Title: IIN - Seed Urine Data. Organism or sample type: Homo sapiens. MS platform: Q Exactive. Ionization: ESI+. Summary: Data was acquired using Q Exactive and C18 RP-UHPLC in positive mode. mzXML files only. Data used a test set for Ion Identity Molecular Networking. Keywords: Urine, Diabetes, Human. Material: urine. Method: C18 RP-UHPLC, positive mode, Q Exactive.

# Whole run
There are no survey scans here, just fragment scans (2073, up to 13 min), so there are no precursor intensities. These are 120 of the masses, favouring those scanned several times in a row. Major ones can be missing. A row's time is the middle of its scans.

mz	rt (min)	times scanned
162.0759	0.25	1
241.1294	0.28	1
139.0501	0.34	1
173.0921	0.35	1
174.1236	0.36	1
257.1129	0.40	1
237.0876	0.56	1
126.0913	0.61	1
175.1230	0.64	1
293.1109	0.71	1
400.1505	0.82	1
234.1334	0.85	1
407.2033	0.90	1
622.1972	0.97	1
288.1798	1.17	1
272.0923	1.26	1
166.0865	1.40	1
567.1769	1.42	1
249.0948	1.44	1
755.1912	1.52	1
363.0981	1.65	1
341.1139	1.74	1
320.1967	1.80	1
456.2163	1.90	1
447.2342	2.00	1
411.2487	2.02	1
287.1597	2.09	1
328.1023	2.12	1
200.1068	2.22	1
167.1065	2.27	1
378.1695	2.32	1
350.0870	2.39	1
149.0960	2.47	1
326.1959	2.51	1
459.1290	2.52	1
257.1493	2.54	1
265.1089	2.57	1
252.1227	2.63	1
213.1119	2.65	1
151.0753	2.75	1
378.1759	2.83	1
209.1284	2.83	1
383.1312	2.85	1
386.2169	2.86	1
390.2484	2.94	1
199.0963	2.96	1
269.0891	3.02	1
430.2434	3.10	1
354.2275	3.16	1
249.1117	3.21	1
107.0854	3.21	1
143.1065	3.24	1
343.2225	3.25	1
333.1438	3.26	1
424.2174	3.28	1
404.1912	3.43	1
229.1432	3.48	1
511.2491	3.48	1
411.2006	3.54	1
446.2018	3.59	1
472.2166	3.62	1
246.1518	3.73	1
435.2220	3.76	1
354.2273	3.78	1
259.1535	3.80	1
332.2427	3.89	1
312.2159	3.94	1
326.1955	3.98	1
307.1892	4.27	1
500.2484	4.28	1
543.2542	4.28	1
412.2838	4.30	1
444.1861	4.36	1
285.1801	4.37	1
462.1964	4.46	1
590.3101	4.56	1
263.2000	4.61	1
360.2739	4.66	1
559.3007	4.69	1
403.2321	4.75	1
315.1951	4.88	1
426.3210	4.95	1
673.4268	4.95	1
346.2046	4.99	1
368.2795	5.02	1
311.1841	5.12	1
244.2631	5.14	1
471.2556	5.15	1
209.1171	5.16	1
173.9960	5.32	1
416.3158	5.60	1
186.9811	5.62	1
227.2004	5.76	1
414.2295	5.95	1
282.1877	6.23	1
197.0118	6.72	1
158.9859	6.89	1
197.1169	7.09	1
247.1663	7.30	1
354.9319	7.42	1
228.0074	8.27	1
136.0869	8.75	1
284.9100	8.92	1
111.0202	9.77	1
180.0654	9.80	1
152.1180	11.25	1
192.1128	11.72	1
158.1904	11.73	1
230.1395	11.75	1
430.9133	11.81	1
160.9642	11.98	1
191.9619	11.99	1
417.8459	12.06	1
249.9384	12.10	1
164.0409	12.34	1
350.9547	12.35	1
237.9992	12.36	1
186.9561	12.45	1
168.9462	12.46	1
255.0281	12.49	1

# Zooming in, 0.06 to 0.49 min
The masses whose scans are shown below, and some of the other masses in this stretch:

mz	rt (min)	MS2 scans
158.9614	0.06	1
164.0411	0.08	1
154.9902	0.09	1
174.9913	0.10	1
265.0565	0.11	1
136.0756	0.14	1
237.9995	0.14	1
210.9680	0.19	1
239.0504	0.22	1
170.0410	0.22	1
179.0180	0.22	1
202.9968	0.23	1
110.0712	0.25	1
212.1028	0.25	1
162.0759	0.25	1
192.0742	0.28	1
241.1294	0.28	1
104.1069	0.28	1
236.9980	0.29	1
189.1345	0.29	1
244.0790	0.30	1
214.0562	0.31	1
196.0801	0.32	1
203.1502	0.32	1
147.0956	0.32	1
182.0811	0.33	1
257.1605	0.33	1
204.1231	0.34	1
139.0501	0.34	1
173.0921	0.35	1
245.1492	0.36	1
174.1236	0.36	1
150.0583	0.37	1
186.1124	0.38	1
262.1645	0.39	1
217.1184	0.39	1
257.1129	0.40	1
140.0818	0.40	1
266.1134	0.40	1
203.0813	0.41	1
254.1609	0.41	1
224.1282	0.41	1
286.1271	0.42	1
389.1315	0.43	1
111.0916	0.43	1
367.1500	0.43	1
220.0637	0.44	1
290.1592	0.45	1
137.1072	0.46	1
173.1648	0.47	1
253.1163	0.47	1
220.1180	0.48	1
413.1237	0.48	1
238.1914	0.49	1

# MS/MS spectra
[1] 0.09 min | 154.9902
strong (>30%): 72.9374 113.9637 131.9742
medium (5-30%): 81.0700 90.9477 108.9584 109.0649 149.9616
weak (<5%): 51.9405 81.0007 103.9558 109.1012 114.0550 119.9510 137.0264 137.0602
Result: Reads as inorganic or metal-containing ion. Estimated probability 0.80.

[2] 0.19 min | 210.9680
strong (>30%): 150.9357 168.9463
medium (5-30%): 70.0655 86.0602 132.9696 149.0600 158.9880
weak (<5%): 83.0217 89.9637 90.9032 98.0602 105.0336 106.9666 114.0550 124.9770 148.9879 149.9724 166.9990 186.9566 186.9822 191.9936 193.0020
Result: Reads as inorganic or metal-containing ion. Estimated probability 0.80.

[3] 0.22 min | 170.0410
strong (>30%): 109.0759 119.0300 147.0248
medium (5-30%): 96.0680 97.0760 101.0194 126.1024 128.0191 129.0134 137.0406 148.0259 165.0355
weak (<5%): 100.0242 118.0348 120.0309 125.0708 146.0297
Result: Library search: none. No formula scored well.

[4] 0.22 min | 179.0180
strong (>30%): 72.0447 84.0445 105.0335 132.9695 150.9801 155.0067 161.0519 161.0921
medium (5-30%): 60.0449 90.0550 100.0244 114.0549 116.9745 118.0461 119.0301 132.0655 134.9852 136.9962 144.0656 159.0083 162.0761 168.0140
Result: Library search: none. No formula scored well.

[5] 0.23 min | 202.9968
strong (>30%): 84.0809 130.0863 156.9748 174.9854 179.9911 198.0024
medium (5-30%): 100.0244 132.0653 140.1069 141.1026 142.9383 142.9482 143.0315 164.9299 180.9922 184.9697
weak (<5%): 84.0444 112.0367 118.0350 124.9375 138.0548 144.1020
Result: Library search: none. No formula scored well.

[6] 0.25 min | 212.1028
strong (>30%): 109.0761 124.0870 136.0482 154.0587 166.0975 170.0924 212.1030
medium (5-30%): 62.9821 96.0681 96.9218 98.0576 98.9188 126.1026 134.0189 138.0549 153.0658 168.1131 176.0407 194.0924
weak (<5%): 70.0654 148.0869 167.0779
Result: Tentatively N-Acetyl-3-methylhistidine, CC(=O)NC(Cc1cncn1C)C(=O)O (C9H13N3O3, [M+H]+). Estimated probability 0.54. Likely class: Carboxylic acids and derivatives.
Peak assignments:
  212.1030 C9H14N3O3+ precursor
  194.0924 C9H12N3O2+
  170.0924 C7H12N3O2+
  168.1131 C8H14N3O+
  166.0975 C8H12N3O+
  153.0658 C7H9N2O2+
  126.1026 C6H12N3+
  124.0870 C6H10N3+
  109.0761 C6H9N2+
Possible structures for C9H13N3O3 [M+H]+ (probability):
  N-Acetyl-3-methylhistidine, CC(=O)NC(Cc1cncn1C)C(=O)O 0.54
  N-Acetyl-1-methyl-histidine, CC(=O)NC(Cc1cn(C)cn1)C(=O)O 0.13
  something else 0.33

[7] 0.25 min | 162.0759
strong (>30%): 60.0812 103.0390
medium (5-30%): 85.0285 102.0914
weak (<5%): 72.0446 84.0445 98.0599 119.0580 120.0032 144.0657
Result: Ion formula C6H12NO4+; adduct and structure open. Estimated probability 1.00.
Peak assignments:
  103.0390 C4H7O3+
  98.0599 C5H8NO+
  85.0285 C4H5O2+
  60.0812 C3H10N+

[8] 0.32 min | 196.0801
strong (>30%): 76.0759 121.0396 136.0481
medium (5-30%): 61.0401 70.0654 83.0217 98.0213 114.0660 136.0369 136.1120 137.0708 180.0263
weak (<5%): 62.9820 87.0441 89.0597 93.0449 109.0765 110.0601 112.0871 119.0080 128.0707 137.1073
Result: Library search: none. No formula scored well. Low-mass fragments fit 136.1120 C9H14N+, 114.0660 C4H8N3O+, 76.0759 C3H10NO+, 70.0654 C4H8N+.

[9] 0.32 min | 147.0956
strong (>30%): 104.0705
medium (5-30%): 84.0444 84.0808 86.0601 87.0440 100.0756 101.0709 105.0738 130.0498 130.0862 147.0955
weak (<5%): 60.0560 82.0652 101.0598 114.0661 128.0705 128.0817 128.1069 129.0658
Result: Ion C5H12N3O2+, likely [M+H]+ of C5H11N3O2; structure open. What was isolated is the M+1 isotope of that ion. Estimated probability 0.92.

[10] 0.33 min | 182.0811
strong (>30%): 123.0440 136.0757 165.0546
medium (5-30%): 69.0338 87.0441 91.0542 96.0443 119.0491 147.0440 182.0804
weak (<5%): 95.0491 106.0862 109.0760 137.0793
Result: Neutral formula C9H11NO3 ([M+H]+); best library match Tyrosine, SMILES c1cc(O)ccc1CC(N)C(=O)O. Isomers are not excluded.
Peak assignments:
  182.0804 C9H12NO3+ precursor
  165.0546 C9H9O3+
  147.0440 C9H7O2+
  136.0757 C8H10NO+
  123.0440 C7H7O2+
  119.0491 C8H7O+
  95.0491 C6H7O+
  91.0542 C7H7+

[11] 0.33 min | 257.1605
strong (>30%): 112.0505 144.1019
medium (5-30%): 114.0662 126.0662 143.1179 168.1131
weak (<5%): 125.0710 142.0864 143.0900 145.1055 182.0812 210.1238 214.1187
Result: Best ion formula, uncertain: C11H21N4O3+. Estimated probability 0.51.
Peak assignments:
  168.1131 C8H14N3O+
  144.1019 C7H14NO2+
  143.1179 C7H15N2O+
  126.0662 C5H8N3O+
  114.0662 C4H8N3O+
  112.0505 C4H6N3O+

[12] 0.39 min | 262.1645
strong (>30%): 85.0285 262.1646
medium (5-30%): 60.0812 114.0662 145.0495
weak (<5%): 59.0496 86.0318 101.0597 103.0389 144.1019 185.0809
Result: Level 3: CAR 5:0;O | C12H23NO5 | [M+H]+.
Peak assignments:
  262.1646 C12H24NO5+ precursor
  145.0495 C6H9O4+
  144.1019 C7H14NO2+
  85.0285 C4H5O2+
  60.0812 C3H10N+

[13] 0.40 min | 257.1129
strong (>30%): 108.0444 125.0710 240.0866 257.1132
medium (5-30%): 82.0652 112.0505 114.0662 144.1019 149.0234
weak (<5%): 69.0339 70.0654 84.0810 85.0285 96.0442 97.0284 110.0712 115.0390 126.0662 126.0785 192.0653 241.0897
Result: Ion C11H17N2O5+, likely [M+H]+ of C11H16N2O5; structure open. Estimated probability 0.81.
Peak assignments:
  257.1132 C11H17N2O5+ precursor
  240.0866 C11H14NO5+
  149.0234 C8H5O3+
  144.1019 C7H14NO2+
  125.0710 C6H9N2O+
  108.0444 C6H6NO+
  97.0284 C5H5O2+
  85.0285 C4H5O2+
  82.0652 C5H8N+
  70.0654 C4H8N+
Possible structures for C11H16N2O5 [M+H]+ (probability):
  1-(beta-Ribofuranosyl)-1,4-dihydronicotinamide, NC(=O)C1=CN(C2OC(CO)C(O)C2O)C=CC1 0.45
  something else 0.55

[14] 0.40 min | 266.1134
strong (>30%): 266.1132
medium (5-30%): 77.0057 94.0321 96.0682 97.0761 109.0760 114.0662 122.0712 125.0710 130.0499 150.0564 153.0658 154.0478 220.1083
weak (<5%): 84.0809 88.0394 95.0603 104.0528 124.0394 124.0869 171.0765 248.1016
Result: Ion C12H16N3O4+, likely [M+H]+ of C12H15N3O4; structure open. Estimated probability 0.88. Likely class: Carboxylic acids and derivatives.
Peak assignments:
  266.1132 C12H16N3O4+ precursor
  220.1083 C11H14N3O2+
  171.0765 C7H11N2O3+
  153.0658 C7H9N2O2+
  130.0499 C5H8NO3+
  125.0710 C6H9N2O+
  124.0869 C6H10N3+
  124.0394 C6H6NO2+
  122.0712 C6H8N3+
  114.0662 C4H8N3O+
  109.0760 C6H9N2+
  97.0761 C5H9N2+
  95.0603 C5H7N2+
  88.0394 C3H6NO2+
  84.0809 C5H10N+

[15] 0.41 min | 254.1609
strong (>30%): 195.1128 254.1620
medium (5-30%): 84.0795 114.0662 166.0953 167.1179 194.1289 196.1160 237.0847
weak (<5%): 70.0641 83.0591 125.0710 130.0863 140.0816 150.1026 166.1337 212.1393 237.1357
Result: Tentatively Verpacamide A, NC(N)=NCCCC1NC(=O)C2CCCN2C1=O or a related isomer (C11H19N5O2, [M+H]+). Estimated probability 0.57.
Peak assignments:
  254.1620 C11H20N5O2+ precursor
  237.1357 C11H17N4O2+
  195.1128 C10H15N2O2+
  194.1289 C10H16N3O+
  167.1179 C9H15N2O+
  150.1026 C8H12N3+
  114.0662 C4H8N3O+

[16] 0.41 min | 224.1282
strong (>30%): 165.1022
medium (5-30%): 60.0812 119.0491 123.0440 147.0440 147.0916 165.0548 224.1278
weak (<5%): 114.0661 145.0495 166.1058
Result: Best ion formula, uncertain: C12H18NO3+. A better scan would help confirm this.

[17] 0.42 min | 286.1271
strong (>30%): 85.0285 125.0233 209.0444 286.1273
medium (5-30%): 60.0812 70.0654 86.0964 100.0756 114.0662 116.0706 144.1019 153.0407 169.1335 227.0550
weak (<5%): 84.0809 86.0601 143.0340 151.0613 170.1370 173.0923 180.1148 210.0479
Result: Ion C13H20NO6+, likely [M+H]+ of C13H19NO6; structure open. Estimated probability 0.84.
Peak assignments:
  286.1273 C13H20NO6+ precursor
  227.0550 C10H11O6+
  209.0444 C10H9O5+
  144.1019 C7H14NO2+
  125.0233 C6H5O3+
  116.0706 C5H10NO2+
  100.0756 C5H10NO+
  86.0964 C5H12N+
  85.0285 C4H5O2+
  70.0654 C4H8N+
  60.0812 C3H10N+
Possible structures for C13H19NO6 [M+H]+ (probability):
  5-hydroxymethyl-2-furoylcarnitine, C[N+](C)(C)CC(CC(=O)[O-])OC(=O)c1ccc(CO)o1 0.51
  C=C(C(=C)C(=O)OC(CC(=O)[O-])C[N+](C)(C)C)C(=O)O 0.06
  something else 0.43

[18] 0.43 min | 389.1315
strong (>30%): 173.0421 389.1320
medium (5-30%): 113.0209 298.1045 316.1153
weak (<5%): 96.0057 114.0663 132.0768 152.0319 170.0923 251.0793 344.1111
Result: Ion C17H22N2NaO7+, likely [M+Na]+ of C17H22N2O7; structure open. Estimated probability 0.95.
Peak assignments:
  389.1320 C17H22N2NaO7+ precursor
  316.1153 C15H19NNaO5+
  298.1045 C15H17NNaO4+
  173.0421 C5H10NaO5+
  113.0209 C3H6NaO3+
Possible structures for C17H22N2O7 [M+Na]+ (probability):
  O=C(O)C1Cc2c([nH]c3ccccc23)C(C(O)C(O)C(O)C(O)CO)N1 0.49
  Tryptophan 2-C-mannoside, NC(Cc1c(C2OC(CO)C(O)C(O)C2O)[nH]c2ccccc12)C(=O)O 0.15
  CCC(O)C(O)(O)C(O)(O)C1NC(C(=O)O)Cc2c1[nH]c1ccccc21 0.04
  something else 0.32

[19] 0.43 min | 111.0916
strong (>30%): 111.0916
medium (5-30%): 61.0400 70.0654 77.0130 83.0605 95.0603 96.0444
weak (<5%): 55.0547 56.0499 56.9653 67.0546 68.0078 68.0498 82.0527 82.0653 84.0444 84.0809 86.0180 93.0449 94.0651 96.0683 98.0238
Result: Ion formula C6H11N2+; adduct and structure open. Estimated probability 1.00.
Peak assignments:
  111.0916 C6H11N2+ precursor
  95.0603 C5H7N2+
  94.0651 C6H8N+
  84.0809 C5H10N+
  83.0605 C4H7N2+
  82.0653 C5H8N+
  70.0654 C4H8N+
  68.0498 C4H6N+
  67.0546 C5H7+
  56.0499 C3H6N+
  55.0547 C4H7+

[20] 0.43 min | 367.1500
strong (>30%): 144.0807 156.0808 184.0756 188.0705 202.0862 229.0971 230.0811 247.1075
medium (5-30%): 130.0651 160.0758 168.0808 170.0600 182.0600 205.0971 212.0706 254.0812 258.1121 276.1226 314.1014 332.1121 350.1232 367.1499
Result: Appears at about the same time as scan 18, and the two masses fit one molecule, C17H22N2O7, as [M+Na]+ there and [M+H]+ here. The ion is then C17H23N2O7+.
Peak assignments:
  367.1499 C17H23N2O7+ precursor
  350.1232 C17H20NO7+
  332.1121 C17H18NO6+
  314.1014 C17H16NO5+
  276.1226 C15H18NO4+
  258.1121 C15H16NO3+
  254.0812 C15H12NO3+
  247.1075 C13H15N2O3+
  230.0811 C13H12NO3+
  229.0971 C13H13N2O2+
  205.0971 C11H13N2O2+
  202.0862 C12H12NO2+
  188.0705 C11H10NO2+
  184.0756 C12H10NO+
  182.0600 C12H8NO+
  170.0600 C11H8NO+
  168.0808 C12H10N+
  160.0758 C10H10NO+
  156.0808 C11H10N+
  144.0807 C10H10N+
  130.0651 C9H8N+

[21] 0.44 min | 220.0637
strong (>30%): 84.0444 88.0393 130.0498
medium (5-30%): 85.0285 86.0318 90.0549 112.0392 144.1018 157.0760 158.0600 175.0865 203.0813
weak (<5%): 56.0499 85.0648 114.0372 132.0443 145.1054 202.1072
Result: Ion C8H14NO4S+, likely [M+H]+ of C8H13NO4S; structure open. Estimated probability 0.98. Likely class: Carboxylic acids and derivatives.
Peak assignments:
  144.1018 C7H14NO2+
  130.0498 C5H8NO3+
  112.0392 C5H6NO2+
  90.0549 C3H8NO2+
  88.0393 C3H6NO2+
  85.0285 C4H5O2+
  84.0444 C4H6NO+
Possible structures for C8H13NO4S [M+H]+ (probability):
  N-acetyl-S-(1Z)-propenyl-cysteine-sulfoxide, CC=CS(=O)CC(NC(C)=O)C(=O)O 0.19
  something else 0.81

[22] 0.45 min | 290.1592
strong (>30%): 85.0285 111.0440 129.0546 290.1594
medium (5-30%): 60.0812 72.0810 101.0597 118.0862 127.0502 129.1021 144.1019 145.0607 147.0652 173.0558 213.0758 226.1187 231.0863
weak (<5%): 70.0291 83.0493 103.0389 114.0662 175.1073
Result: [M+H]+ of CAR 6:1;O2, C13H23NO6 (rule-based lipid annotation).
Peak assignments:
  290.1594 C13H24NO6+ precursor
  231.0863 C10H15O6+
  213.0758 C10H13O5+
  147.0652 C6H11O4+
  144.1019 C7H14NO2+
  129.0546 C6H9O3+
  118.0862 C5H12NO2+
  111.0440 C6H7O2+
  101.0597 C5H9O2+
  85.0285 C4H5O2+
  72.0810 C4H10N+
  70.0291 C3H4NO+
  60.0812 C3H10N+

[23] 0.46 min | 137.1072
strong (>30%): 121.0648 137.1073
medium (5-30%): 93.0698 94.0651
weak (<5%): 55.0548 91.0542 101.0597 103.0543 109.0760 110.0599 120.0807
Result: Ion formula C8H13N2+; adduct and structure open.

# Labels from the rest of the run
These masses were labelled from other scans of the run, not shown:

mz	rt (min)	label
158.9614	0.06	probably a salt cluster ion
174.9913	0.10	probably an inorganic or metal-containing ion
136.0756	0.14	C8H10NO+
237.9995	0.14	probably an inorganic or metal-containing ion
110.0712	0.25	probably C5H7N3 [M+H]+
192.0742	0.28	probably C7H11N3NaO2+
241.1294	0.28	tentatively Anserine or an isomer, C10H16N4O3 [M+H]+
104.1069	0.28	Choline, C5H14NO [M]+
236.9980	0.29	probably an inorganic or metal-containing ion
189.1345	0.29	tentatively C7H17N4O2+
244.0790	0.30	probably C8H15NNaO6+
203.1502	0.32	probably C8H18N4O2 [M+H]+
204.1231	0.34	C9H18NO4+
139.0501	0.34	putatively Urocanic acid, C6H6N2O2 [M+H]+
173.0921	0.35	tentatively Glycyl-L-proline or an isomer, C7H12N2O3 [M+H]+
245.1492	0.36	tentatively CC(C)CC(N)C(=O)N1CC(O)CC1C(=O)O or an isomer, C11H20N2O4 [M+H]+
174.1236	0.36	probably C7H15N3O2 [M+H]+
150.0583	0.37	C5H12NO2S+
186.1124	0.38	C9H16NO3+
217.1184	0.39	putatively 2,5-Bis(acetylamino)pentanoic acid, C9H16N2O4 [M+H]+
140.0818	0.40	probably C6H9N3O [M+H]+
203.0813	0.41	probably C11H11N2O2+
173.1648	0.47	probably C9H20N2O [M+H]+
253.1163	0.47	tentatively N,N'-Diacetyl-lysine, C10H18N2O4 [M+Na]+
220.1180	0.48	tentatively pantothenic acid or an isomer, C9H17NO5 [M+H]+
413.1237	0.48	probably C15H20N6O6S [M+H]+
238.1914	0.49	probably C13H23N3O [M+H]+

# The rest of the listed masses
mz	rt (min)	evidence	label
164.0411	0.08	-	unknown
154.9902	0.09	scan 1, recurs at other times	probably an inorganic or metal-containing ion (perhaps background, or a peak's tail)
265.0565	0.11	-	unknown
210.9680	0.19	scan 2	probably an inorganic or metal-containing ion
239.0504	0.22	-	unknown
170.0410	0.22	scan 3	unknown
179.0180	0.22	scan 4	unknown
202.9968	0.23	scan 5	unknown
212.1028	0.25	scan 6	tentatively N-Acetyl-3-methylhistidine, C9H13N3O3 [M+H]+
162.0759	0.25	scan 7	C6H12NO4+
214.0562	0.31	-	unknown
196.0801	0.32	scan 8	unknown
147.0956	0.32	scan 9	perhaps an isotope peak of C5H12N3O2+
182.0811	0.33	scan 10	putatively Tyrosine, C9H11NO3 [M+H]+
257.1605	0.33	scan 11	tentatively C11H21N4O3+
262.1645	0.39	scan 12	CAR 5:0;O, C12H23NO5 [M+H]+
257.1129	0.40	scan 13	probably C11H16N2O5 [M+H]+
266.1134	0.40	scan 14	probably C12H15N3O4 [M+H]+
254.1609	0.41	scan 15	tentatively Verpacamide A or an isomer, C11H19N5O2 [M+H]+
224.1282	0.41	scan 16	tentatively C12H18NO3+
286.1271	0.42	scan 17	probably C13H19NO6 [M+H]+
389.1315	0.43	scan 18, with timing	probably [M+Na]+ of the molecule that gives 367.1500 (C17H22N2O7)
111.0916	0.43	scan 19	C6H11N2+
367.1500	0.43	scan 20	probably C17H22N2O7 [M+H]+
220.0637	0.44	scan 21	probably C8H13NO4S [M+H]+
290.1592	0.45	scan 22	CAR 6:1;O2, C13H23NO6 [M+H]+
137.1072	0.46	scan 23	probably C8H13N2+

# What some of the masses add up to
- At 0.43 min, 2 masses probably come from one molecule, C17H22N2O7: 367.1500 [M+H]+ and 389.1315 [M+Na]+.